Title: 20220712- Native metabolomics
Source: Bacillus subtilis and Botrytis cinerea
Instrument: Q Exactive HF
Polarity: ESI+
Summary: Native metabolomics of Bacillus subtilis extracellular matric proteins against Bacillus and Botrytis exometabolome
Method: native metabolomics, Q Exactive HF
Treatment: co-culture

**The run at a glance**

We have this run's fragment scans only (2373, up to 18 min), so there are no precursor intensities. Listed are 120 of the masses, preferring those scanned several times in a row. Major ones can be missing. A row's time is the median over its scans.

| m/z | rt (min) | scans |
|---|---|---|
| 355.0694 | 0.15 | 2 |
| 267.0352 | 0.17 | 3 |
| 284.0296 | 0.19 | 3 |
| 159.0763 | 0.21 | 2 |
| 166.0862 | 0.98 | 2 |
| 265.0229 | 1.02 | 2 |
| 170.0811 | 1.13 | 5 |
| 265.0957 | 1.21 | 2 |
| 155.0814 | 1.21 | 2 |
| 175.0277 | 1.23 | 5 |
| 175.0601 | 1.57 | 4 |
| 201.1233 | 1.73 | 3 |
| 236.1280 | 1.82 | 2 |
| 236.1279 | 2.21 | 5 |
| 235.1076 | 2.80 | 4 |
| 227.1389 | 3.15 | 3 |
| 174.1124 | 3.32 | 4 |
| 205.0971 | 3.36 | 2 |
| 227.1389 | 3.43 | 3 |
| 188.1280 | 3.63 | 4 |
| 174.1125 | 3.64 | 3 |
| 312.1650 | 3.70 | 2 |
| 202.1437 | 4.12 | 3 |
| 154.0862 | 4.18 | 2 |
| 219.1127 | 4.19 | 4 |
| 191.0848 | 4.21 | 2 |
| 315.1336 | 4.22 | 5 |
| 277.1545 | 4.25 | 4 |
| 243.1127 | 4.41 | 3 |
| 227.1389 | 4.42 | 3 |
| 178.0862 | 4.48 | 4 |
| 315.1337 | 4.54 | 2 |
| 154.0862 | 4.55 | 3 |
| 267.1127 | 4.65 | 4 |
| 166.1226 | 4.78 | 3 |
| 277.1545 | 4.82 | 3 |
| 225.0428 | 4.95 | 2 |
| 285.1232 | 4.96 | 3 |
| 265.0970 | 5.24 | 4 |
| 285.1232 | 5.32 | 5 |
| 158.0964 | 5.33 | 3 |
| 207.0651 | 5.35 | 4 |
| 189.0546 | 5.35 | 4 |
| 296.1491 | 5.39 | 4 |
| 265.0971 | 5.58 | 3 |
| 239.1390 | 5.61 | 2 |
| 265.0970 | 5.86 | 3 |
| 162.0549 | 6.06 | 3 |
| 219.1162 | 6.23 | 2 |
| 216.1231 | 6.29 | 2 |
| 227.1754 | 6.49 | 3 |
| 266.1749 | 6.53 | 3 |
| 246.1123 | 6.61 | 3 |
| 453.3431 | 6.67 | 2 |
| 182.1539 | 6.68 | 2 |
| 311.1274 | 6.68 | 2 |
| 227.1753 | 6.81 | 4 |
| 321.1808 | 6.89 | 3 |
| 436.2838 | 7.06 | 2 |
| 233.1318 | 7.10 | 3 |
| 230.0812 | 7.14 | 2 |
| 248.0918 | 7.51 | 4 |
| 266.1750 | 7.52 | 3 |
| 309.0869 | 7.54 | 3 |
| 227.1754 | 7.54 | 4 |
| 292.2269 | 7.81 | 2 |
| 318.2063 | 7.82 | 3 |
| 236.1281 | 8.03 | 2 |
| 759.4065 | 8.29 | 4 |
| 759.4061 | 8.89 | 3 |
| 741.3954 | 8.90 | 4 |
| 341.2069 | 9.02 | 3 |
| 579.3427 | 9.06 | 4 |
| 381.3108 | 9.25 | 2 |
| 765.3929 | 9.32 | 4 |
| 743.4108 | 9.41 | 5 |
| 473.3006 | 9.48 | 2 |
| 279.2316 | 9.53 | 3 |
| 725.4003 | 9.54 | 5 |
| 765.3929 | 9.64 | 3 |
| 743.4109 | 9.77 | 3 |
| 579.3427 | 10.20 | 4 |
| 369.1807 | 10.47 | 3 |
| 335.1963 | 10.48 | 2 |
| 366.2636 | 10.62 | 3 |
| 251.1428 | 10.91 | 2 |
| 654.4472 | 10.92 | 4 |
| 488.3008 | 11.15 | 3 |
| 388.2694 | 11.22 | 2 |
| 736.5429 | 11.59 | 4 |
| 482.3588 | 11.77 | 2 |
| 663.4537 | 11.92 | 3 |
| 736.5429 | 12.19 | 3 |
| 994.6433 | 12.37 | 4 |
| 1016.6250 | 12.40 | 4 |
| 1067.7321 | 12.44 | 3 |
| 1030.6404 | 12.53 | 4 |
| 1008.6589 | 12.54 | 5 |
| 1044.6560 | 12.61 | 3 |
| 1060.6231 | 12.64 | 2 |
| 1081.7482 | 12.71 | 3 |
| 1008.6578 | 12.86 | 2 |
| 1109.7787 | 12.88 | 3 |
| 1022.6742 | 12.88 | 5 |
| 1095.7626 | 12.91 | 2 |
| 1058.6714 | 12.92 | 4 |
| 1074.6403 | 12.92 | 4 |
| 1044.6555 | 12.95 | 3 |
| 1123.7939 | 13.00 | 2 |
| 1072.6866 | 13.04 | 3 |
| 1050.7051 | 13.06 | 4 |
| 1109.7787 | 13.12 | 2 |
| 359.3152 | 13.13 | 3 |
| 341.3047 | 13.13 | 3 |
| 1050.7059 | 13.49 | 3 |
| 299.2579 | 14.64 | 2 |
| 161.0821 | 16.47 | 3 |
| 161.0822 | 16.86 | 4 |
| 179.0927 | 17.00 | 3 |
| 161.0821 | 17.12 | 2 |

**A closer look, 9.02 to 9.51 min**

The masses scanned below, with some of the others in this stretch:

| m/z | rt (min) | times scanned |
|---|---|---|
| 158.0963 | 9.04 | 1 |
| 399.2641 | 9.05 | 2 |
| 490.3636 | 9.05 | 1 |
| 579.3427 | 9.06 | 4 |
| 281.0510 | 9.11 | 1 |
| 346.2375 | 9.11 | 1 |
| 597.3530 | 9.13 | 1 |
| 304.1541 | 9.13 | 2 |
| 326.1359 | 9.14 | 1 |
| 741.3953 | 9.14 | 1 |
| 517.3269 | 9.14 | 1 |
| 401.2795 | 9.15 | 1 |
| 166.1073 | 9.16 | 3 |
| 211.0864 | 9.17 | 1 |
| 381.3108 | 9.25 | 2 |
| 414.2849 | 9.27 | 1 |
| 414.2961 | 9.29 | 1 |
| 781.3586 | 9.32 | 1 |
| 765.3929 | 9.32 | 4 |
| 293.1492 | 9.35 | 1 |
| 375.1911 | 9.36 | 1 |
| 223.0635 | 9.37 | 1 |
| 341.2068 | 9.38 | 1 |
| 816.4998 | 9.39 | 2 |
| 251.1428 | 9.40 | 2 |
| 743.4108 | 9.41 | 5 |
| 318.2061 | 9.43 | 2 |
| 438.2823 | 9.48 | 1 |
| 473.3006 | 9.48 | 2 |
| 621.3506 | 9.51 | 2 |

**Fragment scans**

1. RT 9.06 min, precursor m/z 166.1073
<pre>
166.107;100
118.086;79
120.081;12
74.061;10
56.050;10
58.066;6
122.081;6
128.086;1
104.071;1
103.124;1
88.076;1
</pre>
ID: [M+H]+ of C6H15NO4; best candidate, uncertain: 2-hydroxy-N,N-bis(2-hydroxyethyl)ethanamine oxide, [O-][N+](CCO)(CCO)CCO. Confidence 0.63. Likely class: Organonitrogen compounds.
Assigned peaks: 56.050 C3H6N+ | 58.066 C3H8N+ (loss of C3H8O4) | 74.061 C3H8NO+ (loss of C3H8O3) | 118.086 C5H12NO2+ (loss of CH4O2) | 122.081 C4H12NO3+ (loss of C2H4O) | 166.107 C6H16NO4+ (precursor)
Chance of each structure for C6H15NO4 [M+H]+: 2-hydroxy-N,N-bis(2-hydroxyethyl)ethanamine oxide, [O-][N+](CCO)(CCO)CCO 0.63 | none of these 0.37

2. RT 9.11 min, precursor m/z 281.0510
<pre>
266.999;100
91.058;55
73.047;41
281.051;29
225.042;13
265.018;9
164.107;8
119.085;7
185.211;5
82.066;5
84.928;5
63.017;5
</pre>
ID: Reads as siloxane background ion. Confidence 0.95.

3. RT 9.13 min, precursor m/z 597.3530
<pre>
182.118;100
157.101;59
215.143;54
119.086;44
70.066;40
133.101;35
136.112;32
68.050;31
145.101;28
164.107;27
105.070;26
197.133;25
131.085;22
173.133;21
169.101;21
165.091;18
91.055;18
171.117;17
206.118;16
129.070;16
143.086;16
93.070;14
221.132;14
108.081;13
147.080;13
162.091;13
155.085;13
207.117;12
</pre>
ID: Best ion formula, uncertain: C34H49N2O7+. Confidence 0.63.
Assigned peaks: 68.050 C4H6N+ | 70.066 C4H8N+ | 91.055 C7H7+ | 93.070 C7H9+ | 105.070 C8H9+ | 108.081 C7H10N+ | 119.086 C9H11+ | 129.070 C10H9+ | 131.085 C10H11+ | 133.101 C10H13+ | 136.112 C9H14N+ | 143.086 C11H11+ | 145.101 C11H13+ | 147.080 C10H11O+ | 155.085 C12H11+ | 157.101 C12H13+ | 162.091 C10H12NO+ | 164.107 C10H14NO+ | 165.091 C10H13O2+ | 169.101 C13H13+ | 171.117 C13H15+ | 173.133 C13H17+ | 182.118 C10H16NO2+ | 197.133 C15H17+ | 206.118 C12H16NO2+ | 207.117 C16H15+ | 215.143 C15H19O+ | 221.132 C17H17+

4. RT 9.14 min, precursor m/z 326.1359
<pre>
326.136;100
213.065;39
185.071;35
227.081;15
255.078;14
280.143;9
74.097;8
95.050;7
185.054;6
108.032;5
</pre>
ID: The ion is C17H21NNaO4+. Another ion of the same compound would help confirm this.

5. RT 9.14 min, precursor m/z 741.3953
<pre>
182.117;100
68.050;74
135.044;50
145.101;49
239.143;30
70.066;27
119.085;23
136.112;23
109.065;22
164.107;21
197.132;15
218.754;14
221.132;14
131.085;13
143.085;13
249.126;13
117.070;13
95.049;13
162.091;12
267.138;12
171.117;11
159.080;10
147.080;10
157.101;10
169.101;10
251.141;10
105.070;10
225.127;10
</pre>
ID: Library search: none. No formula scored well. Small ions: 171.117 C13H15+, 169.101 C13H13+, 157.101 C12H13+, 136.112 C9H14N+, 119.085 C9H11+, 117.070 C9H9+, 109.065 C7H9O+, 105.070 C8H9+, 95.049 C6H7O+, 68.050 C4H6N+.

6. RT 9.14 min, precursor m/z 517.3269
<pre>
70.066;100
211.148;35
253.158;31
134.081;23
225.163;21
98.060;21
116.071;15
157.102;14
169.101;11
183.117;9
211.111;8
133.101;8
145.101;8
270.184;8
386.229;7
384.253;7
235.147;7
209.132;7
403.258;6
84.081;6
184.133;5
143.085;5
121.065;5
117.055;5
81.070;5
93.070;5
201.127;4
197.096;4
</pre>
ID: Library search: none. No formula scored well. Small ions: 157.102 C12H13+, 145.101 C11H13+, 134.081 C5H12NO3+, 133.101 C10H13+, 116.071 C5H10NO2+, 98.060 C5H8NO+, 84.081 C5H10N+, 70.066 C4H8N+. Often a marker: 70.066 (proline immonium); isomers are possible.

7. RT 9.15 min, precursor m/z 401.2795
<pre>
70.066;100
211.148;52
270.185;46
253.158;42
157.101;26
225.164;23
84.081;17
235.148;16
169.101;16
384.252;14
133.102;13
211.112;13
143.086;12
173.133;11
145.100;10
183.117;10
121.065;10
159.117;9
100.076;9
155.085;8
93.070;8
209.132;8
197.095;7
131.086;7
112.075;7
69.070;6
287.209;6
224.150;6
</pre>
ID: Best ion formula, uncertain: C24H37N2O3+. Confidence 0.74.
Assigned peaks: 69.070 C5H9+ | 70.066 C4H8N+ | 84.081 C5H10N+ | 93.070 C7H9+ | 100.076 C5H10NO+ | 112.075 C6H10NO+ | 121.065 C8H9O+ | 131.086 C10H11+ | 133.102 C10H13+ | 143.086 C11H11+ | 155.085 C12H11+ | 157.101 C12H13+ | 159.117 C12H15+ | 169.101 C13H13+ | 173.133 C13H17+ | 183.117 C14H15+ | 209.132 C16H17+ (loss of C8H20N2O3) | 211.112 C15H15O+ (loss of C9H22N2O2) | 211.148 C16H19+ (loss of C8H18N2O3) | 225.164 C17H21+ (loss of C7H16N2O3) | 253.158 C18H21O+ (loss of C6H16N2O2)

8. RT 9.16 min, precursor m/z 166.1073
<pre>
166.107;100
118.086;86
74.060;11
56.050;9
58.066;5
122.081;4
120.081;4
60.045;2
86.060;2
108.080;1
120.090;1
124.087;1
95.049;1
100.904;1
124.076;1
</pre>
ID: [M+H]+ of C6H15NO4; best candidate, uncertain: 2-hydroxy-N,N-bis(2-hydroxyethyl)ethanamine oxide, [O-][N+](CCO)(CCO)CCO. Confidence 0.63. Likely class: Organonitrogen compounds.
Assigned peaks: 56.050 C3H6N+ | 58.066 C3H8N+ (loss of C3H8O4) | 74.060 C3H8NO+ (loss of C3H8O3) | 118.086 C5H12NO2+ (loss of CH4O2) | 122.081 C4H12NO3+ (loss of C2H4O) | 166.107 C6H16NO4+ (precursor)
Chance of each structure for C6H15NO4 [M+H]+: 2-hydroxy-N,N-bis(2-hydroxyethyl)ethanamine oxide, [O-][N+](CCO)(CCO)CCO 0.63 | none of these 0.37

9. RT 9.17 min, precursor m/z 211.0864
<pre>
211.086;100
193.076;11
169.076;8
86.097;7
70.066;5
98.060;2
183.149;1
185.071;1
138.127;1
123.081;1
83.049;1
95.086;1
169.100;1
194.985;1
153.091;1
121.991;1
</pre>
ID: [M+H]+ of C13H10N2O; best candidate, uncertain: 1-acetyl beta carboline, CC(=O)c1nccc2c1[nH]c1ccccc12. Confidence 0.62.
Assigned peaks: 83.049 C5H7O+ (loss of C8H4N2) | 169.076 C11H9N2+ (loss of C2H2O) | 185.071 C11H9N2O+ (loss of C2H2) | 193.076 C13H9N2+ (loss of H2O) | 211.086 C13H11N2O+ (precursor)
Chance of each structure for C13H10N2O [M+H]+: 1-acetyl beta carboline, CC(=O)c1nccc2c1[nH]c1ccccc12 0.62 | 1-(9H-pyrido[3,4-b]indol-3-yl)ethanone, CC(=O)c1cc2c(cn1)[nH]c1ccccc12 0.05 | none of these 0.33

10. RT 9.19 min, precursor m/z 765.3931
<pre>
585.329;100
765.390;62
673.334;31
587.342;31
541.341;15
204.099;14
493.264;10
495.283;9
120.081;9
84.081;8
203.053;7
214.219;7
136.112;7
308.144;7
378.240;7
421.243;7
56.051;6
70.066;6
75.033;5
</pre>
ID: C40H58N2NaO11+; most likely C40H58N2O11 as [M+Na]+. No structure assigned. This scan alone may not settle the call. Confidence 0.79.
Assigned peaks: 70.066 C4H8N+ | 84.081 C5H10N+ | 120.081 C8H10N+ | 136.112 C9H14N+ | 203.053 C6H12NaO6+ | 204.099 C10H15NNaO2+ | 308.144 C23H18N+ | 378.240 C23H33NNaO2+ | 421.243 C18H38NaO9+ | 495.283 C27H40N2NaO5+ | 541.341 C33H46N2NaO3+ | 585.329 C30H49O11+ (loss of C10H9N2Na) | 765.390 C40H58N2NaO11+ (precursor)
Chance of each structure for C40H58N2O11 [M+Na]+: CC(C=CC=CC=CCNC(=O)C(CC(C)C)OC1OC(CO)C(O)C(O)C1O)=CC=CC=C(C)C(O)CC(=O)NC(C)=CC=CC=CC(C)C(=O)O 0.38 | none of these 0.62

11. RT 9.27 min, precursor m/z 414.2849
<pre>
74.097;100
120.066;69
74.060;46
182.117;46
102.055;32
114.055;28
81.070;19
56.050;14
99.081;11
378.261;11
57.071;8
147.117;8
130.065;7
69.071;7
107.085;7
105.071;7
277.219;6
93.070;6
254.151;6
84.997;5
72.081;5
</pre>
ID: C22H40NO6+; most likely C22H39NO6 as [M+H]+. No structure assigned. Confidence 0.93. Likely class: Carboxylic acids and derivatives.
Assigned peaks: 56.050 C3H6N+ | 57.071 C4H9+ | 69.071 C5H9+ | 72.081 C4H10N+ | 74.060 C3H8NO+ | 74.097 C4H12N+ | 81.070 C6H9+ | 93.070 C7H9+ | 99.081 C6H11O+ | 102.055 C4H8NO2+ | 105.071 C8H9+ | 107.085 C8H11+ | 114.055 C5H8NO2+ | 120.066 C4H10NO3+ | 130.065 C9H8N+ | 147.117 C11H15+ | 182.117 C10H16NO2+

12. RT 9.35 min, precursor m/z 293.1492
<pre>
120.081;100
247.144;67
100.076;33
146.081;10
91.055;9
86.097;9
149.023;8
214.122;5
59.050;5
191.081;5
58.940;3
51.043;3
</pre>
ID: C15H21N2O4+; most likely C15H20N2O4 as [M+H]+. No structure assigned. Confidence 0.98. Likely class: Carboxylic acids and derivatives.
Assigned peaks: 59.050 C3H7O+ | 86.097 C5H12N+ | 91.055 C7H7+ | 100.076 C5H10NO+ (loss of C10H11NO3) | 120.081 C8H10N+ (loss of C7H11NO4) | 146.081 C6H12NO3+ (loss of C9H9NO) | 149.023 C8H5O3+ (loss of C7H16N2O) | 247.144 C14H19N2O2+ (loss of CH2O2)
Chance of each structure for C15H20N2O4 [M+H]+: CC(C)CC(=NO)C(=O)NC(Cc1ccccc1)C(=O)O 0.21 | none of these 0.79

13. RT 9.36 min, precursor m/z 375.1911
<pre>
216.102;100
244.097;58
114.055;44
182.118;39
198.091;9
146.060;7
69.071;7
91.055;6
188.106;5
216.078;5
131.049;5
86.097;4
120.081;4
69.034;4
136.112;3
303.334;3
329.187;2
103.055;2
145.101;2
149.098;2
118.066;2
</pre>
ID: C20H27N2O5+; most likely C20H26N2O5 as [M+H]+. No structure assigned. Confidence 0.82. Likely class: Carboxylic acids and derivatives.
Assigned peaks: 69.071 C5H9+ | 91.055 C7H7+ | 114.055 C5H8NO2+ | 131.049 C9H7O+ | 146.060 C9H8NO+ | 182.118 C10H16NO2+ (loss of C10H11NO3) | 198.091 C13H12NO+ (loss of C7H15NO4) | 216.102 C13H14NO2+ (loss of C7H13NO3) | 244.097 C14H14NO3+ (loss of C6H13NO2)

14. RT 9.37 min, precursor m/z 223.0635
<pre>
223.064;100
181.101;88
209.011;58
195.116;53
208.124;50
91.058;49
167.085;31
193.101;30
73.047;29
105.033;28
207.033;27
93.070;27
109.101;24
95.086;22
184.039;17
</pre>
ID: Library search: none. No formula scored well. Small ions: 105.033 C7H5O+, 95.086 C7H11+, 93.070 C7H9+. Often a marker: 105.033 (benzoyl); isomers are possible.

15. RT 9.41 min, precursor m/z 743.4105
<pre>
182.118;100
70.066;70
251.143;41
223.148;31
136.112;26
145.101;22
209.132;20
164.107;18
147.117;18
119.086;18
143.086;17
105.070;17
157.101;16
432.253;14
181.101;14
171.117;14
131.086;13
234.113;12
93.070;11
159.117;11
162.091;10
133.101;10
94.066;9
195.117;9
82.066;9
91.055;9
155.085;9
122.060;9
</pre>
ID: Best ion formula, uncertain: C40H59N2O11+. Confidence 0.59.
Assigned peaks: 70.066 C4H8N+ | 82.066 C5H8N+ | 91.055 C7H7+ | 93.070 C7H9+ | 94.066 C6H8N+ | 105.070 C8H9+ | 119.086 C9H11+ | 122.060 C7H8NO+ | 131.086 C10H11+ | 133.101 C10H13+ | 136.112 C9H14N+ | 143.086 C11H11+ | 145.101 C11H13+ | 147.117 C11H15+ | 155.085 C12H11+ | 157.101 C12H13+ | 159.117 C12H15+ | 162.091 C10H12NO+ | 164.107 C10H14NO+ | 171.117 C13H15+ | 181.101 C14H13+ | 182.118 C10H16NO2+ | 195.117 C15H15+ | 209.132 C16H17+ | 223.148 C17H19+ | 234.113 C13H16NO3+ | 251.143 C18H19O+ | 432.253 C28H34NO3+

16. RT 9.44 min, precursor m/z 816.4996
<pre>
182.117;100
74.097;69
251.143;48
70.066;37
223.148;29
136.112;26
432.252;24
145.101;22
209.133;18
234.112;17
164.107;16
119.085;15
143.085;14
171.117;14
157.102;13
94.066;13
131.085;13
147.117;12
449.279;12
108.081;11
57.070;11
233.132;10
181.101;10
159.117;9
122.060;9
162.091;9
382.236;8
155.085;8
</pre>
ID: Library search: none. No formula scored well. Small ions: 171.117 C13H15+, 164.107 C10H14NO+, 159.117 C12H15+, 157.102 C12H13+, 147.117 C11H15+, 145.101 C11H13+, 143.085 C11H11+, 136.112 C9H14N+, 122.060 C7H8NO+, 119.085 C9H11+, 108.081 C7H10N+, 94.066 C6H8N+, 74.097 C4H12N+, 70.066 C4H8N+, 57.070 C4H9+. Often a marker: 70.066 (proline immonium); isomers are possible.

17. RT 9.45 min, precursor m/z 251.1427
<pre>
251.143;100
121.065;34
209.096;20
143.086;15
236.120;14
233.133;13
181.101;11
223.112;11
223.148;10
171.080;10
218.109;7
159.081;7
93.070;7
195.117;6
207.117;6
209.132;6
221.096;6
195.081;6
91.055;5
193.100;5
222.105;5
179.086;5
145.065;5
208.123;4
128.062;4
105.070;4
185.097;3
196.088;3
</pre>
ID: The ion is C18H19O+. Confidence 0.99.
Assigned peaks: 91.055 C7H7+ (loss of C11H12O) | 93.070 C7H9+ (loss of C11H10O) | 105.070 C8H9+ (loss of C10H10O) | 121.065 C8H9O+ (loss of C10H10) | 128.062 C10H8+• | 143.086 C11H11+ (loss of C7H8O) | 145.065 C10H9O+ (loss of C8H10) | 159.081 C11H11O+ (loss of C7H8) | 171.080 C12H11O+ (loss of C6H8) | 179.086 C14H11+ (loss of C4H8O) | 181.101 C14H13+ (loss of C4H6O) | 185.097 C13H13O+ (loss of C5H6) | 195.081 C14H11O+ (loss of C4H8) | 195.117 C15H15+ (loss of C3H4O) | 207.117 C16H15+ (loss of C2H4O) | 209.096 C15H13O+ (loss of C3H6) | 218.109 C17H14+• | 221.096 C16H13O+ (loss of C2H6) | 222.105 C16H14O+• | 223.112 C16H15O+ (loss of C2H4) | 223.148 C17H19+ (loss of CO) | 233.133 C18H17+ (loss of H2O) | 236.120 C17H16O+• | 251.143 C18H19O+ (precursor)

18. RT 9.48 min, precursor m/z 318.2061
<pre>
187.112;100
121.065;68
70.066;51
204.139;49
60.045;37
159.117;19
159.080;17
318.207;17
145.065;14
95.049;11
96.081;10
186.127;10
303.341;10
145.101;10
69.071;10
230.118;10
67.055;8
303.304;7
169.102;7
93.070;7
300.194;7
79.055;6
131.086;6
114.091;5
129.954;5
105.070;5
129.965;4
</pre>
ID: The ion is C19H28NO3+. Confidence 1.00.
Assigned peaks: 60.045 C2H6NO+ | 67.055 C5H7+ | 69.071 C5H9+ | 70.066 C4H8N+ | 79.055 C6H7+ | 93.070 C7H9+ | 95.049 C6H7O+ | 96.081 C6H10N+ | 105.070 C8H9+ | 114.091 C6H12NO+ | 121.065 C8H9O+ (loss of C11H19NO2) | 131.086 C10H11+ (loss of C9H17NO3) | 145.065 C10H9O+ (loss of C9H19NO2) | 145.101 C11H13+ (loss of C8H15NO3) | 159.080 C11H11O+ (loss of C8H17NO2) | 159.117 C12H15+ (loss of C7H13NO3) | 169.102 C13H13+ (loss of C6H15NO3) | 187.112 C13H15O+ (loss of C6H13NO2) | 204.139 C13H18NO+ (loss of C6H10O2) | 230.118 C14H16NO2+ (loss of C5H12O) | 318.207 C19H28NO3+ (precursor)

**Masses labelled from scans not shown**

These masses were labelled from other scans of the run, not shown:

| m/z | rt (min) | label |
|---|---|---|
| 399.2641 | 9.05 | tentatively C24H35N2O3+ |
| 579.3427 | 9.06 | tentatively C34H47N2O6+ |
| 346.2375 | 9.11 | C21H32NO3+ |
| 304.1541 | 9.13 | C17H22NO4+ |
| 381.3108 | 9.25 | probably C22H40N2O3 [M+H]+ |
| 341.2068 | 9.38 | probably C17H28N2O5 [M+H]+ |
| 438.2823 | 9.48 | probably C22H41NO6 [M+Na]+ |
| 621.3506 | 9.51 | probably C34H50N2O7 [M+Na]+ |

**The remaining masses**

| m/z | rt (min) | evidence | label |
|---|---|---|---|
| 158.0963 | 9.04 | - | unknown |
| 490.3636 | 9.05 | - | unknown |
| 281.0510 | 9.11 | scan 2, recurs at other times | probably a siloxane background ion (perhaps background, or a peak's tail) |
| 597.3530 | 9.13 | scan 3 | tentatively C34H49N2O7+ |
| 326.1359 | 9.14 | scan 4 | probably C17H21NNaO4+ |
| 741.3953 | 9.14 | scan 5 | unknown |
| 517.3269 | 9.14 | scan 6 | unknown |
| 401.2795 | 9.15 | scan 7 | tentatively C24H37N2O3+ |
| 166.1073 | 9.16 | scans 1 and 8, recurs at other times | tentatively 2-hydroxy-N,N-bis(2-hydroxyethyl)ethanamine oxide, C6H15NO4 [M+H]+, usually a lab contaminant (perhaps background, or a peak's tail) |
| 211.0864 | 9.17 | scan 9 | tentatively 1-acetyl beta carboline, C13H10N2O [M+H]+ |
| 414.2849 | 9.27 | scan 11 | probably C22H39NO6 [M+H]+ |
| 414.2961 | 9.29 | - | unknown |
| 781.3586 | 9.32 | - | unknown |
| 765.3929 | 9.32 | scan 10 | probably C40H58N2O11 [M+Na]+ |
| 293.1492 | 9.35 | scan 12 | probably C15H20N2O4 [M+H]+ |
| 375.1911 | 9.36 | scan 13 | probably C20H26N2O5 [M+H]+ |
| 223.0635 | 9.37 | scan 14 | unknown |
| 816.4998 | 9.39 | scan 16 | unknown |
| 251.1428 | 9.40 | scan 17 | C18H19O+ |
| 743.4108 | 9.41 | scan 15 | tentatively C40H59N2O11+ |
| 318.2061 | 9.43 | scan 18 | C19H28NO3+ |
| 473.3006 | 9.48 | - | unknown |